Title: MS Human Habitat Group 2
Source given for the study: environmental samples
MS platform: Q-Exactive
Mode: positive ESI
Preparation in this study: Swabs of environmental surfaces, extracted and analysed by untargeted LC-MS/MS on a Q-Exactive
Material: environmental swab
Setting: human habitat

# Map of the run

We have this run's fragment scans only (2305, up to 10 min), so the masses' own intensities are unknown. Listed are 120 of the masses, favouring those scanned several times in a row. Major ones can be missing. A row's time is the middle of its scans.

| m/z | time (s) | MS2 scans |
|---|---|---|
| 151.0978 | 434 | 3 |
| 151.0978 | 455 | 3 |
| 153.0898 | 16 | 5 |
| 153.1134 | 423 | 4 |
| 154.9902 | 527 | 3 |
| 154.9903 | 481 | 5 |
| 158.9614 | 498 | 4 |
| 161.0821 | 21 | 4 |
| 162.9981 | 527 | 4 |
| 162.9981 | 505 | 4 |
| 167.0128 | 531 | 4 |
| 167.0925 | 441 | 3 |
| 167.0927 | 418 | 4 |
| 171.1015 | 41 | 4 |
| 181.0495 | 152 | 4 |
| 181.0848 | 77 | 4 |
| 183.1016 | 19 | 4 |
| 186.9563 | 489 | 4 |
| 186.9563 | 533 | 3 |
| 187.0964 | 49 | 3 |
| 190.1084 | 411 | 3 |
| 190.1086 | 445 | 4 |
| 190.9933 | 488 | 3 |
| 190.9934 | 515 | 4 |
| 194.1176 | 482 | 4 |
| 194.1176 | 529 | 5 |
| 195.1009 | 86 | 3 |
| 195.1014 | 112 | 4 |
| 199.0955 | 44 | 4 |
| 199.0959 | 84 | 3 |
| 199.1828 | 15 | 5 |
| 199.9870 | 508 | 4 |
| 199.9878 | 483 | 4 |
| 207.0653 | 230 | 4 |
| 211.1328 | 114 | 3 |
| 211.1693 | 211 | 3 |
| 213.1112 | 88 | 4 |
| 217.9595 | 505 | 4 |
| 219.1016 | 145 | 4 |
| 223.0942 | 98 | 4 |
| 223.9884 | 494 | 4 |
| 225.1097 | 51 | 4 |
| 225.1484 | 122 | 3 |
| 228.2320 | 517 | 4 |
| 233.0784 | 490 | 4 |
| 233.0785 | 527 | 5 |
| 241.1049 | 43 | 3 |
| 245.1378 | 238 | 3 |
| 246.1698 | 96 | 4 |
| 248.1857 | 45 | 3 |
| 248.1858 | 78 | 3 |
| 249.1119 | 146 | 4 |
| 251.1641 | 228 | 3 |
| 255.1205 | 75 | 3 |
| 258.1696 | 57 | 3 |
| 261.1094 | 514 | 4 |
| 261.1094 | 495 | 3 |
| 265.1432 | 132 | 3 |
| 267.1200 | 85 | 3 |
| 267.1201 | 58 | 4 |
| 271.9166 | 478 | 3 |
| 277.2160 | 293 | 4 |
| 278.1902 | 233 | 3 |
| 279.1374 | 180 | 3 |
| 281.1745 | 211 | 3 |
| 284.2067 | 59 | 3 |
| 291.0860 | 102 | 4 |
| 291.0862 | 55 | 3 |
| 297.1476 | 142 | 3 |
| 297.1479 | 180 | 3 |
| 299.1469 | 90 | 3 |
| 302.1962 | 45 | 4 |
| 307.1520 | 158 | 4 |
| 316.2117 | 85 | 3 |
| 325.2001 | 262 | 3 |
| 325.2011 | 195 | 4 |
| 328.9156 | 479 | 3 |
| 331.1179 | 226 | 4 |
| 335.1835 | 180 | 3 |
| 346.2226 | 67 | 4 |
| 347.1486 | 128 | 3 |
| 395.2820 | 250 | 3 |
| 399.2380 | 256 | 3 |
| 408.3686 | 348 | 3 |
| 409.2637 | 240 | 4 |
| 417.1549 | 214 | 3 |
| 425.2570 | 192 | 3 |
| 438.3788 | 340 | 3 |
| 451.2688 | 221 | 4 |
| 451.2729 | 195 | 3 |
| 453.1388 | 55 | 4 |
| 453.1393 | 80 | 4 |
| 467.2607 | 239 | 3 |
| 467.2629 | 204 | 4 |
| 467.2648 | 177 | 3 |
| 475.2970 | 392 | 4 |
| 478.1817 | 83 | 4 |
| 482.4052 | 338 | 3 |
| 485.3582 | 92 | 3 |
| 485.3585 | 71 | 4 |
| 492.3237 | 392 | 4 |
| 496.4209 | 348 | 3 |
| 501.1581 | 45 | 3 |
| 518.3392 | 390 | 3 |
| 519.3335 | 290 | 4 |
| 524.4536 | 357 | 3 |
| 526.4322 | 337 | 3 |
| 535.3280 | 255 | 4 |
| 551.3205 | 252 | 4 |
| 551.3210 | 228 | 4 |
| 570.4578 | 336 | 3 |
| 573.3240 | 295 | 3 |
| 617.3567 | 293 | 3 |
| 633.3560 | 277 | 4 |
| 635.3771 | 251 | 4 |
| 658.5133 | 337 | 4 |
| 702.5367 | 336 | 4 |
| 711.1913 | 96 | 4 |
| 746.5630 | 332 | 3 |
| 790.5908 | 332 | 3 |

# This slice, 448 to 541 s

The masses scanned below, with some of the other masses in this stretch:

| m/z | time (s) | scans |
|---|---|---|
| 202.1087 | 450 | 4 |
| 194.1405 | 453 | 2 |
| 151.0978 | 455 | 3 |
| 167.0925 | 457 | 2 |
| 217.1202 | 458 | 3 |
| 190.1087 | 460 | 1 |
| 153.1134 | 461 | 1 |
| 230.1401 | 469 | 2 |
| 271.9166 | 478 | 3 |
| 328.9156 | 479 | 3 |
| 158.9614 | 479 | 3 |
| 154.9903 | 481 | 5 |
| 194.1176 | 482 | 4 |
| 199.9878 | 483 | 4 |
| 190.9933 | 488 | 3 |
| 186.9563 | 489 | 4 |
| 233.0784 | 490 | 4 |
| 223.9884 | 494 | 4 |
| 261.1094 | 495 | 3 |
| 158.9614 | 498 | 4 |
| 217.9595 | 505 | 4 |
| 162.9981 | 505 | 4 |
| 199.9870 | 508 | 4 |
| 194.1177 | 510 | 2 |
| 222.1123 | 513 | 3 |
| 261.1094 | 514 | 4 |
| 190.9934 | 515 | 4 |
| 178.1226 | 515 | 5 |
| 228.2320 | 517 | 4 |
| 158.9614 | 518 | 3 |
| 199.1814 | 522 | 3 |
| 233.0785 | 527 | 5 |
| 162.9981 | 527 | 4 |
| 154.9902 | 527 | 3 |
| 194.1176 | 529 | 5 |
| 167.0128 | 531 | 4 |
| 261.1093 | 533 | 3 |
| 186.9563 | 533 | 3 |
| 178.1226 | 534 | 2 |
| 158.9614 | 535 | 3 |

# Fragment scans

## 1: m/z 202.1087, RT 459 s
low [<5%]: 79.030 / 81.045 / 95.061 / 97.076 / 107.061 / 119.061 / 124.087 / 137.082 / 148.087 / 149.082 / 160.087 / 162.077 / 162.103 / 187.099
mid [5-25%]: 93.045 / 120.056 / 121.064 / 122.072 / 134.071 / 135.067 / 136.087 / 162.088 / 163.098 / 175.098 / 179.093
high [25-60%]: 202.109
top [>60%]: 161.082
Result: Composition C10H12N5+; not identified further.
Peaks:
m/z 79.030 C4H3N2+
m/z 93.045 C5H5N2+
m/z 95.061 C5H7N2+
m/z 120.056 C6H6N3+ (C4H6N2 lost)
m/z 122.072 C6H8N3+ (C4H4N2 lost)
m/z 134.071 C7H8N3+ (C3H4N2 lost)
m/z 136.087 C7H10N3+ (C3H2N2 lost)
m/z 161.082 C8H9N4+ (C2H3N lost)
m/z 162.077 C7H8N5+ (C3H4 lost)
m/z 163.098 C8H11N4+ (C2HN lost)
m/z 175.098 C9H11N4+ (HCN lost)
m/z 202.109 precursor

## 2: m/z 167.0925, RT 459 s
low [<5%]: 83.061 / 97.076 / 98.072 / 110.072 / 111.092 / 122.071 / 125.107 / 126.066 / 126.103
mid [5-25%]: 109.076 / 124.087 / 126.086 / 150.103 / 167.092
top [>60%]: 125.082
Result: Likely formula C7H10N4O ([M+H]+, ion C7H11N4O+). Class: Organonitrogen compounds.
Candidates for C7H10N4O [M+H]+, with the chance of each:
CC(=O)Nc1nc(C)nc(C)n1 (in silico): 0.06
CC(=O)Nc1nnc(C)c(C)n1 (in silico): 0.05
N-[6-(methylamino)pyrimidin-4-yl]acetamide, CNc1cc(NC(C)=O)ncn1: 0.04
other: 0.85
Peaks:
m/z 109.076 C6H9N2+ (CH2N2O lost)
m/z 124.087 C6H10N3+ (HNCO lost)
m/z 125.082 C5H9N4+ (C2H2O lost)
m/z 167.092 precursor

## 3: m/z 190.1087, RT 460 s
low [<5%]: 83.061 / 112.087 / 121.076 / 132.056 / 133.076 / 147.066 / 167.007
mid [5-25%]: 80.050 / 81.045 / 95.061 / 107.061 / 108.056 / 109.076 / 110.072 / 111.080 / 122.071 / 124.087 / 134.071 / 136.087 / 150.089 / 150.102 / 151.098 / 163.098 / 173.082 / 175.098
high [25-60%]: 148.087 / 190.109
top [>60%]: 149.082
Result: Composition C9H12N5+; not identified further.
Peaks:
m/z 80.050 C5H6N+
m/z 81.045 C4H5N2+
m/z 83.061 C4H7N2+
m/z 95.061 C5H7N2+ (C4H5N3 lost)
m/z 107.061 C6H7N2+ (C3H5N3 lost)
m/z 108.056 C5H6N3+ (C4H6N2 lost)
m/z 109.076 C6H9N2+ (C3H3N3 lost)
m/z 110.072 C5H8N3+ (C4H4N2 lost)
m/z 112.087 C5H10N3+ (C4H2N2 lost)
m/z 122.071 C6H8N3+ (C3H4N2 lost)
m/z 124.087 C6H10N3+ (C3H2N2 lost)
m/z 132.056 C7H6N3+ (C2H6N2 lost)
m/z 133.076 C8H9N2+ (CH3N3 lost)
m/z 134.071 C7H8N3+ (C2H4N2 lost)
m/z 136.087 C7H10N3+ (C2H2N2 lost)
m/z 148.087 C8H10N3+ (CH2N2 lost)
m/z 149.082 C7H9N4+ (C2H3N lost)
m/z 150.102 C8H12N3+ (CN2 lost)
m/z 151.098 C7H11N4+ (C2HN lost)
m/z 163.098 C8H11N4+ (HCN lost)
m/z 173.082 C9H9N4+ (NH3 lost)
m/z 190.109 precursor

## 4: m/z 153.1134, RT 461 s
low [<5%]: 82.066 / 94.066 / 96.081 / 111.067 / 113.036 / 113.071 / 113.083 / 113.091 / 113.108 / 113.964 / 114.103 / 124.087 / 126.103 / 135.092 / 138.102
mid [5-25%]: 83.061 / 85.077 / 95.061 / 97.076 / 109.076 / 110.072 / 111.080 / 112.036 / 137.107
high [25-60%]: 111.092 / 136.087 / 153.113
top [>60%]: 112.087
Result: Composition C7H13N4+; not identified further.
Peaks:
m/z 83.061 C4H7N2+ (C3H6N2 lost)
m/z 85.077 C4H9N2+ (C3H4N2 lost)
m/z 95.061 C5H7N2+ (C2H6N2 lost)
m/z 96.081 C6H10N+ (CH3N3 lost)
m/z 97.076 C5H9N2+ (C2H4N2 lost)
m/z 109.076 C6H9N2+ (CH4N2 lost)
m/z 110.072 C5H8N3+ (C2H5N lost)
m/z 111.092 C6H11N2+ (CH2N2 lost)
m/z 112.087 C5H10N3+ (C2H3N lost)
m/z 113.108 C6H13N2+ (CN2 lost)
m/z 114.103 C5H12N3+ (C2HN lost)
m/z 136.087 C7H10N3+ (NH3 lost)
m/z 153.113 precursor

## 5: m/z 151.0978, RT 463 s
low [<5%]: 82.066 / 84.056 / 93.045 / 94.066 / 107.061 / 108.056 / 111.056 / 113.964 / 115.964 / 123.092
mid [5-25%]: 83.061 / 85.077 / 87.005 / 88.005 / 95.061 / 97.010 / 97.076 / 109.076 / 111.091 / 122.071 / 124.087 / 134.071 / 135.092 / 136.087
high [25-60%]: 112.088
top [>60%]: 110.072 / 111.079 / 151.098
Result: Composition C7H11N4+; not identified further.
Peaks:
m/z 82.066 C5H8N+ (C2H3N3 lost)
m/z 83.061 C4H7N2+ (C3H4N2 lost)
m/z 84.056 C3H6N3+ (C4H5N lost)
m/z 85.077 C4H9N2+ (C3H2N2 lost)
m/z 93.045 C5H5N2+ (C2H6N2 lost)
m/z 95.061 C5H7N2+ (C2H4N2 lost)
m/z 97.076 C5H9N2+ (C2H2N2 lost)
m/z 109.076 C6H9N2+ (CH2N2 lost)
m/z 110.072 C5H8N3+ (C2H3N lost)
m/z 111.091 C6H11N2+ (CN2 lost)
m/z 112.088 C5H10N3+ (C2HN lost)
m/z 122.071 C6H8N3+ (CH3N lost)
m/z 124.087 C6H10N3+ (HCN lost)
m/z 134.071 C7H8N3+ (NH3 lost)
m/z 151.098 precursor

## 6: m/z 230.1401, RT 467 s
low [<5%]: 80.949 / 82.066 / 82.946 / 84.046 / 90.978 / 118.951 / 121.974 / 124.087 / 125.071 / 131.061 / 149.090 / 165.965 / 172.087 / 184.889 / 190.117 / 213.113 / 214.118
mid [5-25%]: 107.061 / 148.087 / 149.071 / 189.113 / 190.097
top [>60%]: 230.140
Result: Composition C12H16N5+; not identified further.
Peaks:
m/z 107.061 C6H7N2+
m/z 124.087 C6H10N3+
m/z 148.087 C8H10N3+ (C4H6N2 lost)
m/z 172.087 C10H10N3+ (C2H6N2 lost)
m/z 189.113 C10H13N4+ (C2H3N lost)
m/z 213.113 C12H13N4+ (NH3 lost)
m/z 230.140 precursor

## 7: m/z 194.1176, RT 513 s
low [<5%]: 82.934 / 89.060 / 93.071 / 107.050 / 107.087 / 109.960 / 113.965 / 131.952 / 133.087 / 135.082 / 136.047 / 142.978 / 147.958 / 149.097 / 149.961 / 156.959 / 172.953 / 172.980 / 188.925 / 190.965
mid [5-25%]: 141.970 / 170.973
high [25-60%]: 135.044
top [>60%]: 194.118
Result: Composition C11H16NO2+; not identified further.
Peaks:
m/z 107.050 C7H7O+ (C4H9NO lost)
m/z 135.044 C8H7O2+ (C3H9N lost)
m/z 194.118 precursor

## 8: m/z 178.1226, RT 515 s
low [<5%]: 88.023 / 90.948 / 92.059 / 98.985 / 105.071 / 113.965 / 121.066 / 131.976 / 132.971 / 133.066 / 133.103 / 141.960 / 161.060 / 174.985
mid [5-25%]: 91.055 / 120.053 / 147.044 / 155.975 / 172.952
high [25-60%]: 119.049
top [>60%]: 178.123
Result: Composition C11H16NO+; not identified further.
Peaks:
m/z 91.055 C7H7+ (C4H9NO lost)
m/z 119.049 C8H7O+ (C3H9N lost)
m/z 178.123 precursor

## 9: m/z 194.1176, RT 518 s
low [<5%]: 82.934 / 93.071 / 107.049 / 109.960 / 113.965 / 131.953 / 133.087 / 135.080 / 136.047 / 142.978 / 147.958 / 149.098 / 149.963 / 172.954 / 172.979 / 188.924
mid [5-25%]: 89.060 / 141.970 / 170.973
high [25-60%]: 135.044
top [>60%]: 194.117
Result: Composition C11H16NO2+; not identified further.
Peaks:
m/z 107.049 C7H7O+ (C4H9NO lost)
m/z 135.044 C8H7O2+ (C3H9N lost)
m/z 194.117 precursor

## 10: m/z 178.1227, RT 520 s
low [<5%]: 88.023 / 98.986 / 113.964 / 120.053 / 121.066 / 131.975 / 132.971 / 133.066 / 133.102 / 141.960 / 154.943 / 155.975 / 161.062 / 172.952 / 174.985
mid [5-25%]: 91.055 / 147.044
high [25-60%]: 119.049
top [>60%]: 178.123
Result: Composition C11H16NO+; not identified further.
Peaks:
m/z 91.055 C7H7+ (C4H9NO lost)
m/z 119.049 C8H7O+ (C3H9N lost)
m/z 178.123 precursor

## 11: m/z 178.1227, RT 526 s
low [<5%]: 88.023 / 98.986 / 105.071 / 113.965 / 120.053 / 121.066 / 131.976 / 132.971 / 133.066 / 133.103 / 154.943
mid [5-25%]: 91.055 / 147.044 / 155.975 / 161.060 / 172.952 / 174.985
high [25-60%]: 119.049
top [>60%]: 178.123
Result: Composition C11H16NO+; not identified further.
Peaks:
m/z 91.055 C7H7+ (C4H9NO lost)
m/z 119.049 C8H7O+ (C3H9N lost)
m/z 178.123 precursor

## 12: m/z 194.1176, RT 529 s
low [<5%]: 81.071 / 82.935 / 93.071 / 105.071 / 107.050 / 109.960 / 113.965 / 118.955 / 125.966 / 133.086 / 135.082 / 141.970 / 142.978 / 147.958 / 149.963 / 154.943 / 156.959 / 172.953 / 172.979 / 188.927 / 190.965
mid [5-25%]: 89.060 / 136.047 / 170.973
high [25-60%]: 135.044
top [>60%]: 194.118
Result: Composition C11H16NO2+; not identified further.
Peaks:
m/z 107.050 C7H7O+ (C4H9NO lost)
m/z 135.044 C8H7O2+ (C3H9N lost)
m/z 194.118 precursor

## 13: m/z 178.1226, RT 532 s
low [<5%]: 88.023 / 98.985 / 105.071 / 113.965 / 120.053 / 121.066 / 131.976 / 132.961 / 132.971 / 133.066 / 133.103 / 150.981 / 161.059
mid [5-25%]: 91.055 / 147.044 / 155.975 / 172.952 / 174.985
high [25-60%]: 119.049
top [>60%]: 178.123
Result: Composition C11H16NO+; not identified further.
Peaks:
m/z 91.055 C7H7+ (C4H9NO lost)
m/z 119.049 C8H7O+ (C3H9N lost)
m/z 178.123 precursor

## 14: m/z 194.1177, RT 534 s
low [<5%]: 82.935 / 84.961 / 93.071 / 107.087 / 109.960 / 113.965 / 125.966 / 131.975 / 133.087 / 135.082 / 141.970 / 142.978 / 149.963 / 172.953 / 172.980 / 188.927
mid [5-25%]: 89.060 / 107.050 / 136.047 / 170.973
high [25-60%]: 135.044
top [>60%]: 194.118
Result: Composition C11H16NO2+; not identified further.
Peaks:
m/z 107.050 C7H7O+ (C4H9NO lost)
m/z 135.044 C8H7O2+ (C3H9N lost)
m/z 194.118 precursor

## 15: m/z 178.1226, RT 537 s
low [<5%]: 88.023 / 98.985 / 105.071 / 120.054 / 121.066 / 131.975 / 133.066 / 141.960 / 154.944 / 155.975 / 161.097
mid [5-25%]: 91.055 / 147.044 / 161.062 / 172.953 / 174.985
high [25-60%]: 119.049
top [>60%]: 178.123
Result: Composition C11H16NO+; not identified further.
Peaks:
m/z 91.055 C7H7+ (C4H9NO lost)
m/z 119.049 C8H7O+ (C3H9N lost)
m/z 178.123 precursor

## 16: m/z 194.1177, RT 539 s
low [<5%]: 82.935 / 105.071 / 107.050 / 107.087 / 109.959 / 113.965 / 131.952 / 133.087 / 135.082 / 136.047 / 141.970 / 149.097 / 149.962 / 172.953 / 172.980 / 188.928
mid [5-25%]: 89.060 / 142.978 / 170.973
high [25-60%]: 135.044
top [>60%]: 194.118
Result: Composition C11H16NO2+; not identified further.
Peaks:
m/z 107.050 C7H7O+ (C4H9NO lost)
m/z 135.044 C8H7O2+ (C3H9N lost)
m/z 194.118 precursor

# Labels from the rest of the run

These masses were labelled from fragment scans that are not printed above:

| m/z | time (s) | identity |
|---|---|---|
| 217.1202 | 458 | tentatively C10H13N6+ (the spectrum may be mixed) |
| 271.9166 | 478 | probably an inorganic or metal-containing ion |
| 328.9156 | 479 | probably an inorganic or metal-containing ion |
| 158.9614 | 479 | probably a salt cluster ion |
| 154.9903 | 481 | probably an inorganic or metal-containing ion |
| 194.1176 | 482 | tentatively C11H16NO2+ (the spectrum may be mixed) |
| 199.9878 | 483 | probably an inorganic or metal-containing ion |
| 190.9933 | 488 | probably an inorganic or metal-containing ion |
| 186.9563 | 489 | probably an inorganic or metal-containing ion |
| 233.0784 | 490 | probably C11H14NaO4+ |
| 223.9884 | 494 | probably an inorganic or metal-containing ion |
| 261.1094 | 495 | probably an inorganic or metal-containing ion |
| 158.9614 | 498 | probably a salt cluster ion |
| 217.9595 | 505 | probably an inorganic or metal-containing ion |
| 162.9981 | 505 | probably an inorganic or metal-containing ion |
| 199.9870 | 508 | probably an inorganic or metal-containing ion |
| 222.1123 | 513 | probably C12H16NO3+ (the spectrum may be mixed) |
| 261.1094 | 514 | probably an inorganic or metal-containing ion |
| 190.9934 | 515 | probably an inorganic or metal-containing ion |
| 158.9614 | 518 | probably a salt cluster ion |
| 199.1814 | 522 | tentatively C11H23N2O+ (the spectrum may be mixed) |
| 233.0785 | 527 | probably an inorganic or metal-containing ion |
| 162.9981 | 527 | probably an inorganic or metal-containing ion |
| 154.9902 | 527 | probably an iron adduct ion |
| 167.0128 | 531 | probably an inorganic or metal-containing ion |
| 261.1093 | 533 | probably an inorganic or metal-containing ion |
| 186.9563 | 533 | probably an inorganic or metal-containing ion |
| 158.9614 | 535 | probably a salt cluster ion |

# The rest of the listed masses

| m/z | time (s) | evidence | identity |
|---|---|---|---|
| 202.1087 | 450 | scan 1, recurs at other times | C10H12N5+ (perhaps background, or a peak's tail) |
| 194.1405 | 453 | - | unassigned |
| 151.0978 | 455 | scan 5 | C7H11N4+ |
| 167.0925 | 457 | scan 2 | probably C7H10N4O [M+H]+ |
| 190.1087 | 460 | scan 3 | C9H12N5+ |
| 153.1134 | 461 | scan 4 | C7H13N4+ |
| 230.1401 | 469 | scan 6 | C12H16N5+ |
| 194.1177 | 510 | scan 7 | C11H16NO2+ |
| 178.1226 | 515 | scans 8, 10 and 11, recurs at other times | C11H16NO+ (perhaps background, or a peak's tail) |
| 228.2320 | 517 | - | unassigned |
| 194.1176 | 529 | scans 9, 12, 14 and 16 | C11H16NO2+ |
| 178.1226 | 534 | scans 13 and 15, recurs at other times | C11H16NO+ (perhaps background, or a peak's tail) |